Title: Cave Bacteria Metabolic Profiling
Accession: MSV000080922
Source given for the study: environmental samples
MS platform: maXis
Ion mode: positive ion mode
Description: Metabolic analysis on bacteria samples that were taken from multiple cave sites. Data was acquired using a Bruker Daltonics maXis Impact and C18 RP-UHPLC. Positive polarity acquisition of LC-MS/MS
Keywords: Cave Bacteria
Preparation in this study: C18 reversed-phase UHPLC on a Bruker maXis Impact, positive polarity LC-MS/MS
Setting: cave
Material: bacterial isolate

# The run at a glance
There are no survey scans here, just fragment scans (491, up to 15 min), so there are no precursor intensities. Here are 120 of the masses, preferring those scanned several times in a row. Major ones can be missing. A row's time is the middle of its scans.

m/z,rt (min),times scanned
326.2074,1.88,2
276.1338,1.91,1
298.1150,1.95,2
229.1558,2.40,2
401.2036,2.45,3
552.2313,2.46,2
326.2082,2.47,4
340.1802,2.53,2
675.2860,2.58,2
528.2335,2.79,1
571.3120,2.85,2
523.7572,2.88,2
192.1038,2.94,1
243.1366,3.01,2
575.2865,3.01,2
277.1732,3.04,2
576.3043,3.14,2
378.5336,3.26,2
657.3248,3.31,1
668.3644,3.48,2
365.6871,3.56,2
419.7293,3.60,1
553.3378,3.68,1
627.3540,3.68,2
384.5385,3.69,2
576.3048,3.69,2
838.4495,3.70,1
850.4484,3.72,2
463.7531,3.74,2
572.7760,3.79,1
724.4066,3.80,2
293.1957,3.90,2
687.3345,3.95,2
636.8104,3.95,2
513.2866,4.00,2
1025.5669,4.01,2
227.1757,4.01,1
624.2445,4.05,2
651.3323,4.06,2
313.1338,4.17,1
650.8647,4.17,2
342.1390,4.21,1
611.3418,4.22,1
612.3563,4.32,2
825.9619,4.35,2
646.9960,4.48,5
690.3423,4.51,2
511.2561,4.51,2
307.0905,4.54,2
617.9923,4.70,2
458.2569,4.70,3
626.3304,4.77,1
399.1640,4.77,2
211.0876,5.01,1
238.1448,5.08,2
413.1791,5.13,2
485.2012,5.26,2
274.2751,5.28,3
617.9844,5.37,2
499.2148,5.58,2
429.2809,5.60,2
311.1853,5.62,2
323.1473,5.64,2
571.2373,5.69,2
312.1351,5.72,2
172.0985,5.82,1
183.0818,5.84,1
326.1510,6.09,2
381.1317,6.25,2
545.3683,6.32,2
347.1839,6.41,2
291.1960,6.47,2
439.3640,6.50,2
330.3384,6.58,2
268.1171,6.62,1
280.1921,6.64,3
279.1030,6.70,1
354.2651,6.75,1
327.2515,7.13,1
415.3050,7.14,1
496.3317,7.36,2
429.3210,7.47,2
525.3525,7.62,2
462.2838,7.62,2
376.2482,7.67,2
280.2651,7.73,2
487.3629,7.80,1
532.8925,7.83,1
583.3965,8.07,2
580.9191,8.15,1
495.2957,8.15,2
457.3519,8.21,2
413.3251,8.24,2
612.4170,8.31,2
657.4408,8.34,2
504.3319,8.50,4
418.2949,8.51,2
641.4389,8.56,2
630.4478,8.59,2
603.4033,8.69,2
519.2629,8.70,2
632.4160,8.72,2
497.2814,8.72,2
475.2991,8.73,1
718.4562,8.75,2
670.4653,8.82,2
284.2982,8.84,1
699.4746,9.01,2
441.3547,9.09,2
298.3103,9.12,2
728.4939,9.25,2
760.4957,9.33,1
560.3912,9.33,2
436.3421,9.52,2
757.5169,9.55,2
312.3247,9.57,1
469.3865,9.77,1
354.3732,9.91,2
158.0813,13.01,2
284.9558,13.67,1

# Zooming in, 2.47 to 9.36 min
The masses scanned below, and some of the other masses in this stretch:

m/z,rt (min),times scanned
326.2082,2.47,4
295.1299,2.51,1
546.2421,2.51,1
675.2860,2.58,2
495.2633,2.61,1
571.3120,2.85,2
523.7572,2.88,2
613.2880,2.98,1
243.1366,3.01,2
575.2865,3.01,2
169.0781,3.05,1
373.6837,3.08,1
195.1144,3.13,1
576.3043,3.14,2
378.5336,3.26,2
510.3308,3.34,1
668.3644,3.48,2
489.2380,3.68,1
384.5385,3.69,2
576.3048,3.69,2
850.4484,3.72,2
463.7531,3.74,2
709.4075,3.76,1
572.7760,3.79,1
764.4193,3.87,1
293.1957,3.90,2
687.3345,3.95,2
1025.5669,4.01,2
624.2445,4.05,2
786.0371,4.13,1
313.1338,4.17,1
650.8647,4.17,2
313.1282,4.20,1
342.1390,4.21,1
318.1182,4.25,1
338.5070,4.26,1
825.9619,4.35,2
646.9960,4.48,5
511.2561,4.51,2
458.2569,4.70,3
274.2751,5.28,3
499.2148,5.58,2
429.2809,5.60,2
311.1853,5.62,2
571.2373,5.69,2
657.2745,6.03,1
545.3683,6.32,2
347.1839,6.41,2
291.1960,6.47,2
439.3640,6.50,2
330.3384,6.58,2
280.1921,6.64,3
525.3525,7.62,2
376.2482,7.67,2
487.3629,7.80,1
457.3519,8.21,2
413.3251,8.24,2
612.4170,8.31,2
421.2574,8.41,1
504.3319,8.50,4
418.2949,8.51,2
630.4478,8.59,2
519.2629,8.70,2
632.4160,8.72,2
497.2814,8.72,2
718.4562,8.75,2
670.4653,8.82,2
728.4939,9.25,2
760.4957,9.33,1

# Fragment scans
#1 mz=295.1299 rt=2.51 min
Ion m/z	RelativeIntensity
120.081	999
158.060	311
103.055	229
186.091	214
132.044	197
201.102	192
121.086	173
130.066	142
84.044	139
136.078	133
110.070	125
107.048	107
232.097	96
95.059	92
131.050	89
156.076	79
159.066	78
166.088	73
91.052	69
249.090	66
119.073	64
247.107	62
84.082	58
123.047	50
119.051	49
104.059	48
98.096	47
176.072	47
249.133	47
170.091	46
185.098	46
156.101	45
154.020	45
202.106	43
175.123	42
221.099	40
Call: Tentatively Glutamylphenylalanine, NC(CCC(=O)NC(Cc1ccccc1)C(=O)O)C(=O)O (C14H18N2O5, [M+H]+). Class: Carboxylic acids and derivatives.
Structure candidates for C14H18N2O5 [M+H]+, most likely first:
0.64 Glutamylphenylalanine, NC(CCC(=O)NC(Cc1ccccc1)C(=O)O)C(=O)O
0.36 not listed
Peaks:
m/z 84.044 C4H6NO+
m/z 84.082 C5H10N+
m/z 91.052 C2H7N2O2+
m/z 95.059 C5H7N2+
m/z 98.096 C6H12N+
m/z 103.055 C8H7+
m/z 107.048 C7H7O+
m/z 119.051 C8H7O+
m/z 120.081 C8H10N+
m/z 130.066 C9H8N+
m/z 131.050 C9H7O+
m/z 132.044 C8H6NO+
m/z 156.101 C8H14NO2+
m/z 158.060 C10H8NO+
m/z 166.088 C9H12NO2+
m/z 175.123 C11H15N2+
m/z 176.072 C10H10NO2+
m/z 185.098 C13H13O+
m/z 186.091 C12H12NO+
m/z 201.102 C12H13N2O+
m/z 232.097 C13H14NO3+
m/z 247.107 C13H15N2O3+

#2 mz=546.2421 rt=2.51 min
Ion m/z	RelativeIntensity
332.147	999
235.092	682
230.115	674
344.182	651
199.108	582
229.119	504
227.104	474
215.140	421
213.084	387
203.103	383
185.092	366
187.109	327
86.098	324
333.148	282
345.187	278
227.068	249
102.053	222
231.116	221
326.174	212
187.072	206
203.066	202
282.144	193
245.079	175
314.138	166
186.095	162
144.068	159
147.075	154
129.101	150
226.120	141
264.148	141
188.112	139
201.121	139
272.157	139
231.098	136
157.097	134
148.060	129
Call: Fragments with one fitting formula: 147.075 C5H11N2O3+, 86.098 C5H12N+. Commonly read as 86.098 (leucine or isoleucine immonium), though other structures fit. Formula: undetermined. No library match.

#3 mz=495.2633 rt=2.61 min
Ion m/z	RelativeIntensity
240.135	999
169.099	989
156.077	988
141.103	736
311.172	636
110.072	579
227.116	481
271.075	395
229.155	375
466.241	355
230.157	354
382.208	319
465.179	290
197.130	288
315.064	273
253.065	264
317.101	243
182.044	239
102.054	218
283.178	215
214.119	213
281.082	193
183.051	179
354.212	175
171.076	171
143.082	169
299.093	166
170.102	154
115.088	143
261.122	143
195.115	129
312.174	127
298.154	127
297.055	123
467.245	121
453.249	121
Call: Mass differences fit C2H2O to 453.249. Fragments with one fitting formula: 115.088 C5H11N2O+, 102.054 C4H8NO2+. Formula: undetermined. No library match.

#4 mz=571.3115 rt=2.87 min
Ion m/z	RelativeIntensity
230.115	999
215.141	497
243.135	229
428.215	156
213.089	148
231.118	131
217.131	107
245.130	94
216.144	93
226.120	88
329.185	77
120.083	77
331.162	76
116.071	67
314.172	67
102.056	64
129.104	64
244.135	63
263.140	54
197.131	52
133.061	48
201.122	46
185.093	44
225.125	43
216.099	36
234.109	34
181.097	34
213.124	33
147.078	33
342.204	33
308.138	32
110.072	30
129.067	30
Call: Tentative composition C25H43N6O9+.
Structure candidates for C25H42N6O9 [M+H]+, most likely first:
0.29 CCC(C)C(NC(=O)C(N)CCC(=O)O)C(=O)NC(C(=O)N1CCCC1C(=O)NC(CC(N)=O)C(=O)O)C(C)C
0.71 not listed
Peaks:
m/z 102.056 C4H8NO2+
m/z 116.071 C5H10NO2+
m/z 120.083 C8H10N+
m/z 129.104 C6H13N2O+
m/z 133.061 C4H9N2O3+
m/z 185.093 C8H13N2O3+
m/z 244.135 C15H18NO2+
m/z 263.140 C14H19N2O3+

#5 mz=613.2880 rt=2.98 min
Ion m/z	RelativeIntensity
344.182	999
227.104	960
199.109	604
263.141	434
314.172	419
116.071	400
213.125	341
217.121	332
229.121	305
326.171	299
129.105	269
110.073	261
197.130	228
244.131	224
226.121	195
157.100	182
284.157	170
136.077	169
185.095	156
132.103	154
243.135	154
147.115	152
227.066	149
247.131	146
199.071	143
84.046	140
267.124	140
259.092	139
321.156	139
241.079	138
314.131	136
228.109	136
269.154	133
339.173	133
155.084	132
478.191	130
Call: Fragments with one fitting formula: 116.071 C5H10NO2+, 84.046 C4H6NO+. Formula: undetermined. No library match.

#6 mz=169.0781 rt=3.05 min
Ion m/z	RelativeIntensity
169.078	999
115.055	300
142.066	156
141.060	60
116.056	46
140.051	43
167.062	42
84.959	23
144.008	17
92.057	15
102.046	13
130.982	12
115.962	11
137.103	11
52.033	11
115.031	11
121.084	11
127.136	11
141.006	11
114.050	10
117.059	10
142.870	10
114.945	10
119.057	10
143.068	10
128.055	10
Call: C11H9N2+; most likely C11H8N2 as [M+H]+. No structure assigned. A better scan would help confirm this.
Structure candidates for C11H8N2 [M+H]+, most likely first:
0.11 Carboline, c1ccc2c(c1)[nH]c1ncccc12
0.07 Norharman, c1ccc2c(c1)[nH]c1cnccc12
0.82 not listed
Peaks:
m/z 115.055 C9H7+
m/z 140.051 C10H6N+
m/z 142.066 C10H8N+
m/z 169.078 C11H9N2+ (precursor)

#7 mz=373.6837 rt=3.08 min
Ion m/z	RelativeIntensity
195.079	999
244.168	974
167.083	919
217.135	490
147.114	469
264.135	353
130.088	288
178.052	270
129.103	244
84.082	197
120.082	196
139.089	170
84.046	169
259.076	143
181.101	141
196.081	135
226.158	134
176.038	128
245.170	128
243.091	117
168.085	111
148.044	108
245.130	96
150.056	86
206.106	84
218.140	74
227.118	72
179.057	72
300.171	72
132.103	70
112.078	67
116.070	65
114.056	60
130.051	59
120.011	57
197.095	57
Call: Fragments with one fitting formula: 139.089 C7H11N2O+, 116.070 C5H10NO2+, 114.056 C5H8NO2+, 84.082 C5H10N+, 84.046 C4H6NO+. Commonly read as 84.082 (lysine or pipecolate immonium), 84.046 (glutamate or glutamine fragment), though other structures fit. Formula: undetermined. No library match.

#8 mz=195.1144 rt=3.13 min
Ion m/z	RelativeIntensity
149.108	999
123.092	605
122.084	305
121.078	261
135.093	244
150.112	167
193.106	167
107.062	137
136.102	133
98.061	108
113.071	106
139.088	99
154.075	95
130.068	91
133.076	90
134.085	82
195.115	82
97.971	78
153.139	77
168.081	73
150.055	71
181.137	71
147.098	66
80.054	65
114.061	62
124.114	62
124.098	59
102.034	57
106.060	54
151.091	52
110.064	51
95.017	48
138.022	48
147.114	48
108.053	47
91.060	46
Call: C10H15N2O2+; most likely C10H14N2O2 as [M+H]+. No structure assigned.
Peaks:
m/z 98.061 C5H8NO+
m/z 102.034 C7H4N+
m/z 107.062 C6H7N2+
m/z 113.071 C5H9N2O+
m/z 121.078 C7H9N2+
m/z 123.092 C7H11N2+
m/z 133.076 C8H9N2+
m/z 135.093 C8H11N2+
m/z 139.088 C7H11N2O+
m/z 149.108 C9H13N2+
m/z 150.055 C8H8NO2+
m/z 195.115 C10H15N2O2+ (precursor)

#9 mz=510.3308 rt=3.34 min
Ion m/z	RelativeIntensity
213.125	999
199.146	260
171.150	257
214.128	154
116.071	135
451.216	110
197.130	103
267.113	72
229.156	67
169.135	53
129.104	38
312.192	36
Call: [M+H]+ of C25H43N5O6; probably CC(C)C(N)C(=O)NC(C(=O)NC(C(=O)N1CCCC1C(=O)N1CCCC1C(=O)O)C(C)C)C(C)C or a near isomer. Class: Polypeptides.
Peaks:
m/z 116.071 C5H10NO2+
m/z 169.135 C9H17N2O+
m/z 171.150 C9H19N2O+
m/z 229.156 C11H21N2O3+
m/z 267.113 C16H15N2O2+

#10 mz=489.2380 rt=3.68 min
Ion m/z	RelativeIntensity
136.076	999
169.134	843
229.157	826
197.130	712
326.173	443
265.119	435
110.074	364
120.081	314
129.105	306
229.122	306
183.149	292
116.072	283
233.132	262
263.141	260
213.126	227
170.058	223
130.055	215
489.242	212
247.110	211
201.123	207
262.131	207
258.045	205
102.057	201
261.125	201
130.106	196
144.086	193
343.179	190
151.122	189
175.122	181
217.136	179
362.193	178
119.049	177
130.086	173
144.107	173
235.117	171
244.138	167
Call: Mass differences fit C6H10O4 to 343.179. Fragments with one fitting formula: 116.072 C5H10NO2+. Formula: undetermined. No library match.

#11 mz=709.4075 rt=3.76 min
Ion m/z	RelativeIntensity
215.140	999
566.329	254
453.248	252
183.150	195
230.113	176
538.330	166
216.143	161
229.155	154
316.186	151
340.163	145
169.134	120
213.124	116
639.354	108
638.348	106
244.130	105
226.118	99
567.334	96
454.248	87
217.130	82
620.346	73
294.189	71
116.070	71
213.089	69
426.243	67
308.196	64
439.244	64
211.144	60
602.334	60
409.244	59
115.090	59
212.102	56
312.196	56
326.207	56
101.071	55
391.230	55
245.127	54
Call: Fragments with one fitting formula: 116.070 C5H10NO2+, 101.071 C4H9N2O+. Formula: undetermined. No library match.

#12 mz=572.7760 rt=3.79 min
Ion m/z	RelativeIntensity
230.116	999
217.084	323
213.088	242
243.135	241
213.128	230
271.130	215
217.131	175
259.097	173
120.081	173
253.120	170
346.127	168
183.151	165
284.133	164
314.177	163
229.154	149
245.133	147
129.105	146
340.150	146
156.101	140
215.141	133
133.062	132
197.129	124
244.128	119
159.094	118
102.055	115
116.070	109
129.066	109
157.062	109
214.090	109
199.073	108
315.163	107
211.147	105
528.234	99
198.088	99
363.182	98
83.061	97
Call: Fragments with one fitting formula: 116.070 C5H10NO2+, 102.055 C4H8NO2+, 83.061 C4H7N2+. Formula: undetermined. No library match.

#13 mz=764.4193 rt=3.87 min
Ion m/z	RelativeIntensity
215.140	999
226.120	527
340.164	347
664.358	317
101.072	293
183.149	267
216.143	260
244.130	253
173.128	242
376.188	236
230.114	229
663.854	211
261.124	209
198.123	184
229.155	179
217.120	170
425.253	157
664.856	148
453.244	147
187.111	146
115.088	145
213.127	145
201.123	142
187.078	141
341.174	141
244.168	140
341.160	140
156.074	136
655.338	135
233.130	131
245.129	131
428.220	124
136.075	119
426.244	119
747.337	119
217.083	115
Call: Fragments with one fitting formula: 115.088 C5H11N2O+, 101.072 C4H9N2O+. Formula: undetermined. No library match.

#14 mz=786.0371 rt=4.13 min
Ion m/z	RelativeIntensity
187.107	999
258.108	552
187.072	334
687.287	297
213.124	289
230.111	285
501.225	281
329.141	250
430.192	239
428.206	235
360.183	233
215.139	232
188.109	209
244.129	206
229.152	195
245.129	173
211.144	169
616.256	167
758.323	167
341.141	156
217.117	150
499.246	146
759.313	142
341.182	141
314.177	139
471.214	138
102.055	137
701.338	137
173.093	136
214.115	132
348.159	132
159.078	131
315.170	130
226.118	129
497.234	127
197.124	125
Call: Fragments with one fitting formula: 102.055 C4H8NO2+. Formula: undetermined. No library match.

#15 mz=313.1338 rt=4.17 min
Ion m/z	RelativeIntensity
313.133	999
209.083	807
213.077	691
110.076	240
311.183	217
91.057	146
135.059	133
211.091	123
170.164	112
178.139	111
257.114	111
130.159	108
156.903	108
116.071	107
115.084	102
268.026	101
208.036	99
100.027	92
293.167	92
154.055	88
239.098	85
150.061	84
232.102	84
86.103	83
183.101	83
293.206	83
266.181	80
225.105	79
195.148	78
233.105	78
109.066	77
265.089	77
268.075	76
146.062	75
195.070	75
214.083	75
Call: Fragments with one fitting formula: 130.159 C8H20N+, 116.071 C5H10NO2+. Formula: undetermined. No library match.

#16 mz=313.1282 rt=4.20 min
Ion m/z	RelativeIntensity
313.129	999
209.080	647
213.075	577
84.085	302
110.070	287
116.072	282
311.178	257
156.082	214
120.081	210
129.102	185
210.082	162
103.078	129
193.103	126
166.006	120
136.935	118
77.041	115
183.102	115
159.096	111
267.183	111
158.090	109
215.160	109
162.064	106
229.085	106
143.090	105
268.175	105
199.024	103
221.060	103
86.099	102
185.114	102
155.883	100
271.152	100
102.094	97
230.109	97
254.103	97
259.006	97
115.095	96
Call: Fragments with one fitting formula: 116.072 C5H10NO2+. Formula: undetermined. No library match.

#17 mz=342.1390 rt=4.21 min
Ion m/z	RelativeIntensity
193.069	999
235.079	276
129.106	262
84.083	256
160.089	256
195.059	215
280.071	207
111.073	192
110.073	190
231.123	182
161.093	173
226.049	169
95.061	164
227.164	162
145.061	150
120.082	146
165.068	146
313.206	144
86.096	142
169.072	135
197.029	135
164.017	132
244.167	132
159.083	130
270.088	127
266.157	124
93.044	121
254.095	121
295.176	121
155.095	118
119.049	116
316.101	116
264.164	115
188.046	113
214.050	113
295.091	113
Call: Fragments with one fitting formula: 86.096 C5H12N+. Formula: undetermined. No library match.

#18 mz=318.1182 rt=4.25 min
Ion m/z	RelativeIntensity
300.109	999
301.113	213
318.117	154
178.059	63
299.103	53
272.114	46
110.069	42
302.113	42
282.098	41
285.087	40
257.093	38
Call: Mass differences fit H2O to 300.109. Formula: undetermined. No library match.

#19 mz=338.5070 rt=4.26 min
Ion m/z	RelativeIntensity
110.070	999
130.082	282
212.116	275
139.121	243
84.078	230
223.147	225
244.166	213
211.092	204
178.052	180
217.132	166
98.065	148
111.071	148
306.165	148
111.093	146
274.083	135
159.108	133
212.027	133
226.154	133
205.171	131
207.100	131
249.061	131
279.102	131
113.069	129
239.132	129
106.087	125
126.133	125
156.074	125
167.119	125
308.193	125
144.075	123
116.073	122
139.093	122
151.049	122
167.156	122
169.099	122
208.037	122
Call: Fragments with one fitting formula: 111.093 C6H11N2+, 106.087 C4H12NO2+. Formula: undetermined. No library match.

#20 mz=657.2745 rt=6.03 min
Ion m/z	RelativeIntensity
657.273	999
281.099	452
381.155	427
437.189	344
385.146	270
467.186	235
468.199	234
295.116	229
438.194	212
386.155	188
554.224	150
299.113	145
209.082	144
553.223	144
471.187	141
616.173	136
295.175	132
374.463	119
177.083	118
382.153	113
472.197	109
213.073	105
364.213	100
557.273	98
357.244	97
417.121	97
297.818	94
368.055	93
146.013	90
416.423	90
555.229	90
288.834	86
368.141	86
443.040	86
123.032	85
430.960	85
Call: C29H46NaO15+; most likely C29H46O15 as [M+Na]+. No structure assigned. Class: Carboxylic acids and derivatives. A better scan would help confirm this.
Structure candidates for C29H46O15 [M+Na]+, most likely first:
0.15 COC(=O)CC(C)OC(=O)CC(C)OC(=O)CC(C)OC(=O)CC(C)OC(=O)CC(C)OC(=O)CC(C)OC(=O)CC(C)O (in silico)
0.85 not listed
Peaks:
m/z 209.082 C11H13O4+
m/z 213.073 C8H14NaO5+
m/z 295.175 C13H27O7+
m/z 437.189 C15H33O14+
m/z 443.040 C15H16NaO14+
m/z 657.273 C29H46NaO15+ (precursor)

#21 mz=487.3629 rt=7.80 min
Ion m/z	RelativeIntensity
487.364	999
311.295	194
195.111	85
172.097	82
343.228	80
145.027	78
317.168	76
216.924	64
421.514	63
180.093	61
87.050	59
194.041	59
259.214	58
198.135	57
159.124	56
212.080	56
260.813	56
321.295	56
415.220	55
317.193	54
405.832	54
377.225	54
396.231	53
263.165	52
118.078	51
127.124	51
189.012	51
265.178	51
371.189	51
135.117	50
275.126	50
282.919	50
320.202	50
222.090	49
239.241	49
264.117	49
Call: Fragments with one fitting formula: 135.117 C10H15+, 127.124 C7H15N2+. Formula: undetermined. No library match.

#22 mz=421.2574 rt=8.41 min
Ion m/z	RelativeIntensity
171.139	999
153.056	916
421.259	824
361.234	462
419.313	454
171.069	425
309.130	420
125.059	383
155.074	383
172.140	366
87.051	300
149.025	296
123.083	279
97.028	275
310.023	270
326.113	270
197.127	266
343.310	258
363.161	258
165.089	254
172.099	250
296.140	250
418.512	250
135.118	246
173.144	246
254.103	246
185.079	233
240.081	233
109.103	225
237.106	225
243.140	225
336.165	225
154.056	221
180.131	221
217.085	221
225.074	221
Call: Mass differences fit C2H4O2 to 361.234. Fragments with one fitting formula: 135.118 C10H15+. Formula: undetermined. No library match.

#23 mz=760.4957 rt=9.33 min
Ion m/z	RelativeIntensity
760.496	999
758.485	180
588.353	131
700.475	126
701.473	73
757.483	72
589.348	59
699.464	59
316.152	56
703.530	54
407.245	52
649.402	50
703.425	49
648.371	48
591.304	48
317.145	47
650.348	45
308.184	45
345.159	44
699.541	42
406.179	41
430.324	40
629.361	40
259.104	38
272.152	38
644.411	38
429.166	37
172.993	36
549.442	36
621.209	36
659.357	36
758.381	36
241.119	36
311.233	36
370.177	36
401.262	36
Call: Mass differences fit C2H4O2 to 700.475. Formula: undetermined. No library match.

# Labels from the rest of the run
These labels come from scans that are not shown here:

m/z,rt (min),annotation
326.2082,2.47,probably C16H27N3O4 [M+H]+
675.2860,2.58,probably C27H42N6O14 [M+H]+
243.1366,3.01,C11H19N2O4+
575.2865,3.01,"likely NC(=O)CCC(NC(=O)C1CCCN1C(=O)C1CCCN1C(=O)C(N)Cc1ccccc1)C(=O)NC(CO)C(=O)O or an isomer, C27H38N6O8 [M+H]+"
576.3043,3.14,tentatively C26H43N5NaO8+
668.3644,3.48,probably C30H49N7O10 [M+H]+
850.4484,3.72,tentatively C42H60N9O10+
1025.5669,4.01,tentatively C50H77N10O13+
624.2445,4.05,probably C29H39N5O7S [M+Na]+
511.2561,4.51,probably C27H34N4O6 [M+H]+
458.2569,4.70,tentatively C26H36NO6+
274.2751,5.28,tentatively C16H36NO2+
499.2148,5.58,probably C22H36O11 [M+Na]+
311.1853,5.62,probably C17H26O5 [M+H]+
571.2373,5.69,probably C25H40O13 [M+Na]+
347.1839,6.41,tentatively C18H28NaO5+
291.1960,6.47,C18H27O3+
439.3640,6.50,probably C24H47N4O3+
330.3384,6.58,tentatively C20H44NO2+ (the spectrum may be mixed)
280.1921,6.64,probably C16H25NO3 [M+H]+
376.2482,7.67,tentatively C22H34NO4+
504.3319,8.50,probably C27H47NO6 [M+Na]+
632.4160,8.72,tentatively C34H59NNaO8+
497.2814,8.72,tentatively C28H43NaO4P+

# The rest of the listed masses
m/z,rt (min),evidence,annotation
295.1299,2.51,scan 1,"tentatively Glutamylphenylalanine, C14H18N2O5 [M+H]+"
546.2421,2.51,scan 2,not assigned
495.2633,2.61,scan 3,not assigned
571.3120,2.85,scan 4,tentatively C25H43N6O9+
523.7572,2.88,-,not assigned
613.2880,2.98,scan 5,not assigned
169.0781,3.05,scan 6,probably C11H8N2 [M+H]+
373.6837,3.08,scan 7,not assigned
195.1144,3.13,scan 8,probably C10H14N2O2 [M+H]+
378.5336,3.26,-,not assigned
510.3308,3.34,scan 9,"likely CC(C)C(N)C(=O)NC(C(=O)NC(C(=O)N1CCCC1C(=O)N1CCCC1C(=O)O)C(C)C)C(C)C or an isomer, C25H43N5O6 [M+H]+"
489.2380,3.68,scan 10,not assigned
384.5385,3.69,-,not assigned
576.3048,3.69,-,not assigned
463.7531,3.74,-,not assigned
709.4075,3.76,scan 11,not assigned
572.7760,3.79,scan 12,not assigned
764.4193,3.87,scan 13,not assigned
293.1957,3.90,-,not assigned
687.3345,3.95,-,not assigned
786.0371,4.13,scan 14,not assigned
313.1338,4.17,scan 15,not assigned
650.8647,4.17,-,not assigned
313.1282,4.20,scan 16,not assigned
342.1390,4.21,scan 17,not assigned
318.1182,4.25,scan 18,not assigned
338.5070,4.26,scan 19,not assigned
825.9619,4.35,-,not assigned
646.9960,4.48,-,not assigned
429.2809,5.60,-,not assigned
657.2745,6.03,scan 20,probably C29H46O15 [M+Na]+
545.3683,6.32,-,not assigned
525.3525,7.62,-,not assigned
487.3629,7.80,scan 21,not assigned
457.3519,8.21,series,"probably an ethoxylated polymer, one of a series 44.026 Da apart in neutral mass"
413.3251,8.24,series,"probably an ethoxylated polymer, one of a series 44.026 Da apart in neutral mass"
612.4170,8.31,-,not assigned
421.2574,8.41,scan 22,not assigned
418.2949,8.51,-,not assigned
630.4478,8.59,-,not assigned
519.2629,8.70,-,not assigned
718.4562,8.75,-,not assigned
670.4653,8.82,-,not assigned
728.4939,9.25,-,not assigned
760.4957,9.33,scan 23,not assigned